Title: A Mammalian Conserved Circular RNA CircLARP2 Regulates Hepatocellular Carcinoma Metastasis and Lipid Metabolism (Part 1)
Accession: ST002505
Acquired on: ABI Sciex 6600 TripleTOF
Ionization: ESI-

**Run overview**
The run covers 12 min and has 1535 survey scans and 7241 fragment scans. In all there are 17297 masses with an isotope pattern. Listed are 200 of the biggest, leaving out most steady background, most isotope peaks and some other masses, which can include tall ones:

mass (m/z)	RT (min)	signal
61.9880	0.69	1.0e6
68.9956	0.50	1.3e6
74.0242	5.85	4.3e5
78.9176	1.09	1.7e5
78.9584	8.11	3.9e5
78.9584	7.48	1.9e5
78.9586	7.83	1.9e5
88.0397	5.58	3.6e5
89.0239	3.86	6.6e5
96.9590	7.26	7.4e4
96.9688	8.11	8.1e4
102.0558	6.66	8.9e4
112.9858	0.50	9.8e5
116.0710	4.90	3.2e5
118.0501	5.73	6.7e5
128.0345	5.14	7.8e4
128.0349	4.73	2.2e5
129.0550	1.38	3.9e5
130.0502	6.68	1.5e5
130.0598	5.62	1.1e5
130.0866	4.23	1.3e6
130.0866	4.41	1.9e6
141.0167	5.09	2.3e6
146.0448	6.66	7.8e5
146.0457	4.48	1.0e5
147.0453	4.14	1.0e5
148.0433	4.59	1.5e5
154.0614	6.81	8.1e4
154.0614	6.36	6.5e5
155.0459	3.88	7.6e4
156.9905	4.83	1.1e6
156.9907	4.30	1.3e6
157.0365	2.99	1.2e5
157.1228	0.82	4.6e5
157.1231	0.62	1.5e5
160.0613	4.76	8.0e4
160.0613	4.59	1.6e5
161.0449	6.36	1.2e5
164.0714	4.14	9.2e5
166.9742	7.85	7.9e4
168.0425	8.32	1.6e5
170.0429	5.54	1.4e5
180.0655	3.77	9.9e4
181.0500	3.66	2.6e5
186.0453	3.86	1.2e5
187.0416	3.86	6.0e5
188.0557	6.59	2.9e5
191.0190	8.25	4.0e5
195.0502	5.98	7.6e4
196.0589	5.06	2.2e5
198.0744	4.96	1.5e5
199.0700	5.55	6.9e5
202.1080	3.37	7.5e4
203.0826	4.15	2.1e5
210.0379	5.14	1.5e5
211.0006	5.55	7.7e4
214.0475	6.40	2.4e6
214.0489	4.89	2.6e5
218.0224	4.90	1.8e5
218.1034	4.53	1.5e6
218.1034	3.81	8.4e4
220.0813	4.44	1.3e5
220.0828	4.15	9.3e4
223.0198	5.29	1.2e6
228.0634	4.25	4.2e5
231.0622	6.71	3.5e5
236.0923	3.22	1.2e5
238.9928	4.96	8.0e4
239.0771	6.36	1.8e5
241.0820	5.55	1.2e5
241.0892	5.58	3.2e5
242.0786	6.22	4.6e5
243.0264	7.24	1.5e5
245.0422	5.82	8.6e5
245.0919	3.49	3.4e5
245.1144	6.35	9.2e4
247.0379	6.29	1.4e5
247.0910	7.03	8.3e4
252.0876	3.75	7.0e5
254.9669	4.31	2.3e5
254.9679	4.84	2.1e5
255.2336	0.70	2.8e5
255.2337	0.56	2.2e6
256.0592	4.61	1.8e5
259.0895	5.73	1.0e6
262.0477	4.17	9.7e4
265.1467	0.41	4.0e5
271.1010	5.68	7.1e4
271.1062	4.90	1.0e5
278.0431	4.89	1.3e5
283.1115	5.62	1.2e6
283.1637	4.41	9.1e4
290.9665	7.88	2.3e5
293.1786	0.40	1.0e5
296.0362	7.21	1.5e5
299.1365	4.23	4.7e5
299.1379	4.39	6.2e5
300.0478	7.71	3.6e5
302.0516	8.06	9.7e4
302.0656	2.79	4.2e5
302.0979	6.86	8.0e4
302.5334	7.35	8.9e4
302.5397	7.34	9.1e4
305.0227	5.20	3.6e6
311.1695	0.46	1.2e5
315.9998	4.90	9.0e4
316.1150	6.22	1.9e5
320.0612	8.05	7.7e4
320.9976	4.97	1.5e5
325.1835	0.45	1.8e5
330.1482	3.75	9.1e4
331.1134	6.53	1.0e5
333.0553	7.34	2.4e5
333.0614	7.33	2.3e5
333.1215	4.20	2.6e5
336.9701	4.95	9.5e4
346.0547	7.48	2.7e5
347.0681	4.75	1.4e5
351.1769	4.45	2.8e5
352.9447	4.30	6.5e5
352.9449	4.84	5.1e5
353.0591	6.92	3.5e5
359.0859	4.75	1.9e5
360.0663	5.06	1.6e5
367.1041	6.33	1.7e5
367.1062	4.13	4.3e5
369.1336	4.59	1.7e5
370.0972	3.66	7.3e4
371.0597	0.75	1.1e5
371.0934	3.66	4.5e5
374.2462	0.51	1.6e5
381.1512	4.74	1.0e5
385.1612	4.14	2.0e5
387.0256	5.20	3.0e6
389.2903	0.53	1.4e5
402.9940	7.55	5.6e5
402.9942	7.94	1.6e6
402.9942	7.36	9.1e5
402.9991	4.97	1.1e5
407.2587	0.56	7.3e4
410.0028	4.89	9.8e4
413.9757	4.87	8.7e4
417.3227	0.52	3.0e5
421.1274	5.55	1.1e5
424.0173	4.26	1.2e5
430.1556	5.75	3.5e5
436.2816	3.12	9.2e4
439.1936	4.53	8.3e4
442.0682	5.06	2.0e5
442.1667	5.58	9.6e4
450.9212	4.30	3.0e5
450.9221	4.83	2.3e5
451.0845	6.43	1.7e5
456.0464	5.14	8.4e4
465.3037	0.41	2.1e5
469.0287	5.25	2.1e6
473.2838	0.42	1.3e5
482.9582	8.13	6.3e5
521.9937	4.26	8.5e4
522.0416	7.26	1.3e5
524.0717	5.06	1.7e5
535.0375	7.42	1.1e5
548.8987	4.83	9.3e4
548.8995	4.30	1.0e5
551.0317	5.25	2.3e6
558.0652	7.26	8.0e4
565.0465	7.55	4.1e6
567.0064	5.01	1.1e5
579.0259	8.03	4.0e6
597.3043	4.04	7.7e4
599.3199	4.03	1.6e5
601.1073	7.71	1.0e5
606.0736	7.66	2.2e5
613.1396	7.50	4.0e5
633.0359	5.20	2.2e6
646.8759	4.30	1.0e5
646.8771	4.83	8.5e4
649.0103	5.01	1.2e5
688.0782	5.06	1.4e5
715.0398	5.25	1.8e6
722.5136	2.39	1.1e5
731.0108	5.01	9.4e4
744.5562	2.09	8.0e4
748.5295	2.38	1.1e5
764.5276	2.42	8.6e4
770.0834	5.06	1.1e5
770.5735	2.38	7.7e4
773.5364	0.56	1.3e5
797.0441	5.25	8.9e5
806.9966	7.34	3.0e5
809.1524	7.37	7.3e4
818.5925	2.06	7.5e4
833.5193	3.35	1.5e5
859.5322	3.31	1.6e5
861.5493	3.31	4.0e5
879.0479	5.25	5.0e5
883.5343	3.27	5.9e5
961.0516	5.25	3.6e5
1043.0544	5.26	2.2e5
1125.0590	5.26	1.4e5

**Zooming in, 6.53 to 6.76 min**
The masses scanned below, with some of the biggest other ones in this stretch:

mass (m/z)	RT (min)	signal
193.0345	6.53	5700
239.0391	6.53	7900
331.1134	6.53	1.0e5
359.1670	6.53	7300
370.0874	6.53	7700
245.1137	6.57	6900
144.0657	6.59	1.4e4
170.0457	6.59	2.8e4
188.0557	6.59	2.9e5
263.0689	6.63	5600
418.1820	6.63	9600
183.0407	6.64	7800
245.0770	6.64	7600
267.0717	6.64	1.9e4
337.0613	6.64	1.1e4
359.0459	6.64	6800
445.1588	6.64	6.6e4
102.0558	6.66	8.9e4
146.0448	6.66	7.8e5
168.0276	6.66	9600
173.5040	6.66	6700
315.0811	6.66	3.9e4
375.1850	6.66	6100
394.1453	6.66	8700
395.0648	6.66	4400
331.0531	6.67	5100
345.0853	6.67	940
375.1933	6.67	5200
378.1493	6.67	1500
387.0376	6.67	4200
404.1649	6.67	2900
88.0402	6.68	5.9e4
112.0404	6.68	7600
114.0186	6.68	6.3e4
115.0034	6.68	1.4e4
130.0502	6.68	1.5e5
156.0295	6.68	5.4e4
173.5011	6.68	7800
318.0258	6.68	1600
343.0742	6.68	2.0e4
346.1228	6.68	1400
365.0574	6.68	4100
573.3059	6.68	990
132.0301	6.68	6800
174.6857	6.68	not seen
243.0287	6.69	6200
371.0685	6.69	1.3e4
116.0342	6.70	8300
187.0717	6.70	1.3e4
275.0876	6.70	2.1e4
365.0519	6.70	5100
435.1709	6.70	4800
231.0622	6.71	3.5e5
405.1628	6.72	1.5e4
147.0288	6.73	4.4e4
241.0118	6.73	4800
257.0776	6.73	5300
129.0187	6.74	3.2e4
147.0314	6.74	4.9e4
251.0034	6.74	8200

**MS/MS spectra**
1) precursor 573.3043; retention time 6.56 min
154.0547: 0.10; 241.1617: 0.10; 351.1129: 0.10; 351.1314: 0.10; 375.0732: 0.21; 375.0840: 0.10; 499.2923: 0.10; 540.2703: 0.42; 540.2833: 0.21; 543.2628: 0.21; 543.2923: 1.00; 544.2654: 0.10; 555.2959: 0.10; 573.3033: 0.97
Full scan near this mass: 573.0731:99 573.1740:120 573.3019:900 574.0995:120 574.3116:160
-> Neutral losses: H2O to 555.2959, CH2O to 543.2923. No formula scored well. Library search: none.

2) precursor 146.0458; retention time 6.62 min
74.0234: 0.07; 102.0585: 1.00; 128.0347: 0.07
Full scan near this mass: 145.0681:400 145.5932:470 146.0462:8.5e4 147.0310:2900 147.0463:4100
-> glutamic acid, C5H9NO4, [M-H]-, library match (level 2). SMILES NC(CCC(=O)O)C(=O)O Isomers are not excluded.
Peaks: 74.0234 C2H4NO2- glycinate; 128.0347 C5H6NO3- (H2O lost)

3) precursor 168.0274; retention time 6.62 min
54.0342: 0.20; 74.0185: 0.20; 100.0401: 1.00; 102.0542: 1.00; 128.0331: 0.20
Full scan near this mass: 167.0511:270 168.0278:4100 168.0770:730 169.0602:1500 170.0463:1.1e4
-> Appears at about the same time as scan 2, and the two masses fit one molecule, C5H9NO4, as [M-H]- there and [M+Na-2H]- here. So this ion is probably C5H7NNaO4-.
Peaks: 54.0342 C3H4N- (C2H3NaO4 lost); 100.0401 C4H6NO2- (CHNaO2 lost)

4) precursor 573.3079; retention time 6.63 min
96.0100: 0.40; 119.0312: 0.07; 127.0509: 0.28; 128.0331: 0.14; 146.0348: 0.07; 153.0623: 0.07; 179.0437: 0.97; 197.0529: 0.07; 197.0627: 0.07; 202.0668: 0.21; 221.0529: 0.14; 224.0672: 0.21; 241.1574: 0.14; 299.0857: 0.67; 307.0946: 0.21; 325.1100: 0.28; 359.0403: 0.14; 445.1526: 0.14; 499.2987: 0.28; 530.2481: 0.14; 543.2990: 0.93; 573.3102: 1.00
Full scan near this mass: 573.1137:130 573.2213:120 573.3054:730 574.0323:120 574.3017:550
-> Neutral losses: CH2O to 543.2990. Small ions: 96.0100 C4H2NO2-. No formula scored well. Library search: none.

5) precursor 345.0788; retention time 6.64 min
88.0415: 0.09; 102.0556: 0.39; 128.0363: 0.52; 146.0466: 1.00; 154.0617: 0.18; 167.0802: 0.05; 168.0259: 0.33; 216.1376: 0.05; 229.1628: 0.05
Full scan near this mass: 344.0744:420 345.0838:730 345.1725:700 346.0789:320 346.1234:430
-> Small ions: 102.0556 C4H8NO2-, 88.0415 C3H6NO2-. No formula scored well. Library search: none.

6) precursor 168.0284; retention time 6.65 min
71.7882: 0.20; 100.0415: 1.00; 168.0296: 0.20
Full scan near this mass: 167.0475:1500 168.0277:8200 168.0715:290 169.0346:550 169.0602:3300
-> Comes out with scan 2, and together they fit one molecule, C5H9NO4, as [M-H]- there and [M+Na-2H]- here. [M+Na-2H]- of C5H9NO4, probably glutamic acid, NC(CCC(=O)O)C(=O)O. (p = 0.84). Likely class: Carboxylic acids and derivatives. This ion alone may not settle the call.
Peaks: 100.0415 C4H6NO2- (CHNaO2 lost)

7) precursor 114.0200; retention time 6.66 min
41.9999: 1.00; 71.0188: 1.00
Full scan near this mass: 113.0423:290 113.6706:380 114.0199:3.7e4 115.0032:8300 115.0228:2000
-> Ion formula C4H4NO3-; adduct and structure open. A better scan would help confirm this.

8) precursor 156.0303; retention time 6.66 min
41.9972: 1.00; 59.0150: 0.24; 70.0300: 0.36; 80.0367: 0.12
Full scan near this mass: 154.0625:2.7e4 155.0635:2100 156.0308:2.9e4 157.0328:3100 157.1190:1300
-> Best ion formula, uncertain: C6H6NO4-. (p = 0.53).
Peaks: 41.9972 CNO- (C5H6O3 lost); 59.0150 C2H3O2- (C4H3NO2 lost); 70.0300 C3H4NO- (C3H2O3 lost)

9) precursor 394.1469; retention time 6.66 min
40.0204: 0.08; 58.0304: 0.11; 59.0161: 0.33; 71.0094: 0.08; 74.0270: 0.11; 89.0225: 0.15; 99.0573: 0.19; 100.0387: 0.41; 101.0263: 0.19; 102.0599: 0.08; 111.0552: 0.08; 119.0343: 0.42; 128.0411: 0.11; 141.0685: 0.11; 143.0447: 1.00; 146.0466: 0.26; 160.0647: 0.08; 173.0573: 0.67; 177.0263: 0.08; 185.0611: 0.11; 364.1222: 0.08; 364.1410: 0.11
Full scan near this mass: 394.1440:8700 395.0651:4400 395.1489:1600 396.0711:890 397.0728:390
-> Likely formula C14H25N3O10 ([M-H]-, ion C14H24N3O10-). (p = 0.85).
Peaks: 40.0204 C2H2N-; 58.0304 C2H4NO-; 99.0573 C4H7N2O-; 111.0552 C5H7N2O-; 119.0343 C4H7O4-; 143.0447 C5H7N2O3-; 146.0466 C5H8NO4-; 173.0573 C6H9N2O4-; 185.0611 C12H9O2-
Chance of each structure for C14H25N3O10 [M-H]-: CC(=O)NC1C(OCC(N)C(=O)NC(CO)C(=O)O)OC(CO)C(O)C1O (in silico): 19%; none of these: 81%

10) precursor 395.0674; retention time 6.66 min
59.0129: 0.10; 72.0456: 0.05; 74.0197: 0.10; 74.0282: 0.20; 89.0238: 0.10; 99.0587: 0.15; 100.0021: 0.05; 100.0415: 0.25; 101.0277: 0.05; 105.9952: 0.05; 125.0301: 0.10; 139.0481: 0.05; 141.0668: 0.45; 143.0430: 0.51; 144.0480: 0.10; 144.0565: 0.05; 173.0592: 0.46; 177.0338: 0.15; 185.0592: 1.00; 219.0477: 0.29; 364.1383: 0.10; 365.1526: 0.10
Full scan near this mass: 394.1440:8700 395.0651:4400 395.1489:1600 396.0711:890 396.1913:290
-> Small ions: 100.0415 C4H6NO2-, 89.0238 C3H5O3-, 72.0456 C3H6NO-, 59.0129 C2H3O2-. No formula scored well. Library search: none.

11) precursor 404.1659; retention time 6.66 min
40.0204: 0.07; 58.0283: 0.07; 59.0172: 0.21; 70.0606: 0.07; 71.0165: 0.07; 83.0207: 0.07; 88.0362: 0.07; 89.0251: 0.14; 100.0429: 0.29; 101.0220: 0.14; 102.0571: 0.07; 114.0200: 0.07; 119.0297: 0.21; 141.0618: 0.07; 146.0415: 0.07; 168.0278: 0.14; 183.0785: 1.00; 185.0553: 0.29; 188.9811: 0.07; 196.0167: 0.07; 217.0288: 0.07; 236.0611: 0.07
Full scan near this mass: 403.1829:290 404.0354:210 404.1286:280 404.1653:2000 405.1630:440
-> Small ions: 114.0200 C4H4NO3-, 102.0571 C4H8NO2-, 40.0204 C2H2N-. No formula scored well. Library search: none.

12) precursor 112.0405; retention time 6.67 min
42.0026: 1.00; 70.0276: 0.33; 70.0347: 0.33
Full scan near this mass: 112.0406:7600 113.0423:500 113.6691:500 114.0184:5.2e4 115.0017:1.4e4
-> Best ion formula, uncertain: C5H6NO2-. Possibly formed in the source. Much of the strong signal is not assigned to this ion.

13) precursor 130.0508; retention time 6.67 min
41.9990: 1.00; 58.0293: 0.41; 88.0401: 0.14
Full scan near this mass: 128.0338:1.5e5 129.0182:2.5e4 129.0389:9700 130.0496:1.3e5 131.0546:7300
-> Ion formula C5H8NO3-; adduct and structure open. (p = 1.00). Likely class: Carboxylic acids and derivatives.
Peaks: 41.9990 CNO- (C4H8O2 lost); 58.0293 C2H4NO- (C3H4O2 lost); 88.0401 C3H6NO2- (C2H2O lost)

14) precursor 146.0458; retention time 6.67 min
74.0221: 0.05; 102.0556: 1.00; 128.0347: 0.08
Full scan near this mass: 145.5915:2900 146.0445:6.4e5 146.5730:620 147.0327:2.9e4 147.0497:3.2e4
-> Putatively glutamic acid (C5H9NO4, [M-H]-): NC(CCC(=O)O)C(=O)O Stereochemistry is not determined.
Peaks: 102.0556 C4H8NO2- (CO2 lost); 128.0347 C5H6NO3- (H2O lost)

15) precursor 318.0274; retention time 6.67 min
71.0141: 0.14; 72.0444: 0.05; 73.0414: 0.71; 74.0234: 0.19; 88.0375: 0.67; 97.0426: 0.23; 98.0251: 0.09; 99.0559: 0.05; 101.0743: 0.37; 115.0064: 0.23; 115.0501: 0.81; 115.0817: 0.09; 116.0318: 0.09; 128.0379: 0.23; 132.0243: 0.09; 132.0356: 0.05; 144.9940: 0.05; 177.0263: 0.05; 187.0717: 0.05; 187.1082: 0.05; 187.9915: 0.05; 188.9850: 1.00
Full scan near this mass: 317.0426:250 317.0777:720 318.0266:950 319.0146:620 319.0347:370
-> Neutral losses: C5H7NO3 to 188.9850. Small ions: 115.0501 C4H7N2O2-, 98.0251 C4H4NO2-, 74.0234 C2H4NO2-, 73.0414 C2H5N2O-, 71.0141 C3H3O2-. Possible markers: 74.0234 (glycinate). Tentative formulas, best first: C10H7F3N5O2S- 0.33. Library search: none.

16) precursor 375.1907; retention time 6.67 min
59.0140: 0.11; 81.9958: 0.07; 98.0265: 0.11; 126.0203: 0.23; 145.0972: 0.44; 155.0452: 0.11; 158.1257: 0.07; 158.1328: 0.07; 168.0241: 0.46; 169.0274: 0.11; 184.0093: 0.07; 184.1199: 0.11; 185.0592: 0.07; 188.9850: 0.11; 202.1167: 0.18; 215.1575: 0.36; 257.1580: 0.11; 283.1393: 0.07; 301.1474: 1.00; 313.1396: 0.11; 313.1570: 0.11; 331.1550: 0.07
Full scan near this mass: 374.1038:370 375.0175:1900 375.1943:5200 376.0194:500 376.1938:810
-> Small ions: 145.0972 C6H13N2O2-, 126.0203 C5H4NO3-, 59.0140 C2H3O2-. No formula scored well. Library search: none.

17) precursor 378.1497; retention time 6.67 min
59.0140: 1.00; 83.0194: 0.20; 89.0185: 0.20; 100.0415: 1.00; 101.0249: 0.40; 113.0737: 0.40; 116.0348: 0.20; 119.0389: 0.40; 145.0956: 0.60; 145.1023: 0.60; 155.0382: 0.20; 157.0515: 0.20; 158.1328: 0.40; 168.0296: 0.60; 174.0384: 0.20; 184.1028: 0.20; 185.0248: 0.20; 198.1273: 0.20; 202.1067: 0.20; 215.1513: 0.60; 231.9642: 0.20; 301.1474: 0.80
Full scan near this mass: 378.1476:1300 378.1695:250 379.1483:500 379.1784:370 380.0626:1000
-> Small ions: 145.1023 C11H13-, 116.0348 C4H6NO3-, 101.0249 C4H5O3-, 100.0415 C4H6NO2-, 59.0140 C2H3O2-. No formula scored well. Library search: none.

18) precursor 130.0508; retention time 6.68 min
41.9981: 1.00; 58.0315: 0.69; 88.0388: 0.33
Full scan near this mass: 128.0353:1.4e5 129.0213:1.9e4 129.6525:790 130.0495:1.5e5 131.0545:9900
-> Best ion formula, uncertain: C5H8NO3-. This ion alone may not settle the call. Much of the strong signal is not assigned to this ion.

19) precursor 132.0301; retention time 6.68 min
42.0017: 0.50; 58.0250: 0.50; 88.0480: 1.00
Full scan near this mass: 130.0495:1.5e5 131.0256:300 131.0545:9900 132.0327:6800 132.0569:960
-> Ion formula C4H6NO4-; adduct and structure open. Much of the strong signal is not assigned to this ion.

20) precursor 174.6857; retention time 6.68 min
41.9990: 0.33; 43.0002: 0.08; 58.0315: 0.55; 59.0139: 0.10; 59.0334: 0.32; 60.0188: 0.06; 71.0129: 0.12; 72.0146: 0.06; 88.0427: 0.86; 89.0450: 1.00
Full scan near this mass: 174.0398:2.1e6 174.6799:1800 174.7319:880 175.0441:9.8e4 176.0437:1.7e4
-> No formula scored well. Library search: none.

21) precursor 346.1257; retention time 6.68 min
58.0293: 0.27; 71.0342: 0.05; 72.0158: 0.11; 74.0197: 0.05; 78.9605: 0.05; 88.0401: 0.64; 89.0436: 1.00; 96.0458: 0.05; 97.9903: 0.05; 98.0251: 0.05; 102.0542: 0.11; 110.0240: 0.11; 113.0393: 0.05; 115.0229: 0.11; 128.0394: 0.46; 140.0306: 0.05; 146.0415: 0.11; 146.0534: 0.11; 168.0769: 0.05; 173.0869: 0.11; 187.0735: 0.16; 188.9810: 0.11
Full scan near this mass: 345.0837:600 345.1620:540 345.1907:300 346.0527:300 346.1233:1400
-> Small ions: 113.0393 C9H5-, 98.0251 C4H4NO2-, 88.0401 C3H6NO2-, 58.0293 C2H4NO-. No formula scored well. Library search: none.

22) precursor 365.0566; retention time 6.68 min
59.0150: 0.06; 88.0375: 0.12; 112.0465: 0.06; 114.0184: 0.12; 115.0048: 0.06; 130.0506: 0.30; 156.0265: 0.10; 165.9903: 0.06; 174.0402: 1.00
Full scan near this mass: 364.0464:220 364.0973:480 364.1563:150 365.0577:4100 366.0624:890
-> Small ions: 130.0506 C5H8NO3-, 114.0184 C4H4NO3-, 59.0150 C2H3O2-. Tentative formulas, best first: C14H13N4O6S- 0.17. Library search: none.

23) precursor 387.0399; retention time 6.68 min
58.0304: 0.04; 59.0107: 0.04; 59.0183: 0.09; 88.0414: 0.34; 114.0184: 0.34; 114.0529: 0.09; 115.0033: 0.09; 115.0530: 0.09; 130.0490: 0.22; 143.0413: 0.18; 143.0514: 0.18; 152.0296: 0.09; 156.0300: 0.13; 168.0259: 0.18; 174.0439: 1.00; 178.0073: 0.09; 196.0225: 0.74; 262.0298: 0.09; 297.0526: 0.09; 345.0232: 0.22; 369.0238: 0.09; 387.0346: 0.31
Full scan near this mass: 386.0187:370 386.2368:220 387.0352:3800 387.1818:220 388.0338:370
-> Small ions: 115.0033 C4H3O4-, 114.0184 C4H4NO3-, 88.0414 C3H6NO2-. No formula scored well. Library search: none.

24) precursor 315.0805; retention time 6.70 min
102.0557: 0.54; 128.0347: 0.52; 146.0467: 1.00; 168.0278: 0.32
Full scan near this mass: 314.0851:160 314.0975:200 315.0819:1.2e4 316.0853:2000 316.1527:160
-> Comes out with scan 2, and together they fit one molecule, C5H9NO4, as [M-H]- there and [2M+Na-2H]- here. Without that clue: Small ions: 128.0347 C5H6NO3-, 102.0557 C4H8NO2-. No formula scored well. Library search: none.

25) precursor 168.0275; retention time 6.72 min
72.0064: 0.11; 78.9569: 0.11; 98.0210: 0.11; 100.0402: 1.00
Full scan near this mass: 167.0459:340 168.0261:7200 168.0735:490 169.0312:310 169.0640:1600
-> Comes out with scan 2, and the two masses fit one molecule, C5H9NO4, as [M-H]- there and [M+Na-2H]- here. From this scan alone: Probably not a sample metabolite as such: salt cluster ion, C5H7NO4Na-. (p = 0.97)

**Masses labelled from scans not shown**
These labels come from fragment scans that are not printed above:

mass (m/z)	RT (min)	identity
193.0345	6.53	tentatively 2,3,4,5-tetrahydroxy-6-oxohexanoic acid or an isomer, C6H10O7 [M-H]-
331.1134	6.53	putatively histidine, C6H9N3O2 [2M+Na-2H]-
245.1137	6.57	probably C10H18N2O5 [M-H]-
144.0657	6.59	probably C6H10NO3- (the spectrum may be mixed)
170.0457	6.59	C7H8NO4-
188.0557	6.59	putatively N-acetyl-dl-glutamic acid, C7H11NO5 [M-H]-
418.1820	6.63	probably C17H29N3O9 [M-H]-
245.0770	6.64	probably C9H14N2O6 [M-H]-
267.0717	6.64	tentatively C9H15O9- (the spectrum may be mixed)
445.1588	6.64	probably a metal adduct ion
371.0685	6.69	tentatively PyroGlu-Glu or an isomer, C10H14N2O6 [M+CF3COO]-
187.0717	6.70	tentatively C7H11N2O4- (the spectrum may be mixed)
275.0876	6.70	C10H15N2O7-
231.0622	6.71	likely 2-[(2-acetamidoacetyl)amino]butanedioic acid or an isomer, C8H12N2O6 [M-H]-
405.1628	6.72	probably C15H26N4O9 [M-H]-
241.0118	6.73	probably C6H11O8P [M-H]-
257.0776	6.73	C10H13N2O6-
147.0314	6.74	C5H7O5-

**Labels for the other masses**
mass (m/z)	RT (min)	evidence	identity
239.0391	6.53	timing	probably [M+HCOO]- of the molecule that gives 193.0345 (tentatively 2,3,4,5-tetrahydroxy-6-oxohexanoic acid or an isomer)
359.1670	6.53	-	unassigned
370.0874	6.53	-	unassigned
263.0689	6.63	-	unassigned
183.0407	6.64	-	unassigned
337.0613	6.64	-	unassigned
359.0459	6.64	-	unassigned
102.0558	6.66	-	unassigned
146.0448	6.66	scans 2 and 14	putatively glutamic acid, C5H9NO4 [M-H]-
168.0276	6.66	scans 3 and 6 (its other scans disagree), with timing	probably [M+Na-2H]- of the molecule that gives 146.0448 (putatively glutamic acid)
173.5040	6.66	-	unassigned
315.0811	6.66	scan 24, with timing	probably [2M+Na-2H]- of the molecule that gives 146.0448 (putatively glutamic acid)
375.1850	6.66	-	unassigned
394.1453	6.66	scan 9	probably C14H25N3O10 [M-H]-
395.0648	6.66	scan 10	unassigned
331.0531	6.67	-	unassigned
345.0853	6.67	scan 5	unassigned
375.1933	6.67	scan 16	unassigned
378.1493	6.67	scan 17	unassigned
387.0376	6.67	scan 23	unassigned
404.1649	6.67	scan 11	unassigned
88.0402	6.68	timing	probably an in-source fragment of the molecule that gives 130.0502 (C5H8NO3-)
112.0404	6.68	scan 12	tentatively C5H6NO2- (the spectrum may be mixed)
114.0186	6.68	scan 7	probably C4H4NO3-
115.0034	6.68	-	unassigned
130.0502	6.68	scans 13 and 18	C5H8NO3-
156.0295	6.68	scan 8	tentatively C6H6NO4-
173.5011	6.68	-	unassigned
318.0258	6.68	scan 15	unassigned
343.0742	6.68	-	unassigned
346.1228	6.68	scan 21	unassigned
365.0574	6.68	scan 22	unassigned
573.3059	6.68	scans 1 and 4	unassigned
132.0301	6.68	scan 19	probably C4H6NO4- (the spectrum may be mixed)
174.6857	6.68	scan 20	unassigned
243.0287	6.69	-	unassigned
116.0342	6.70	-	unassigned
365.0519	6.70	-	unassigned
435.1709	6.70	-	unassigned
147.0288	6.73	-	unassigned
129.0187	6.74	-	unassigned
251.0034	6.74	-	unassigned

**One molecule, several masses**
- At 6.53 min, 2 masses probably come from one molecule, tentatively 2,3,4,5-tetrahydroxy-6-oxohexanoic acid or an isomer (C6H10O7): 193.0345 [M-H]- and 239.0391 [M+HCOO]-.
- At 6.66 min, 3 masses probably come from one molecule, putatively glutamic acid (C5H9NO4): 146.0448 [M-H]-, 168.0276 [M+Na-2H]- and 315.0811 [2M+Na-2H]-.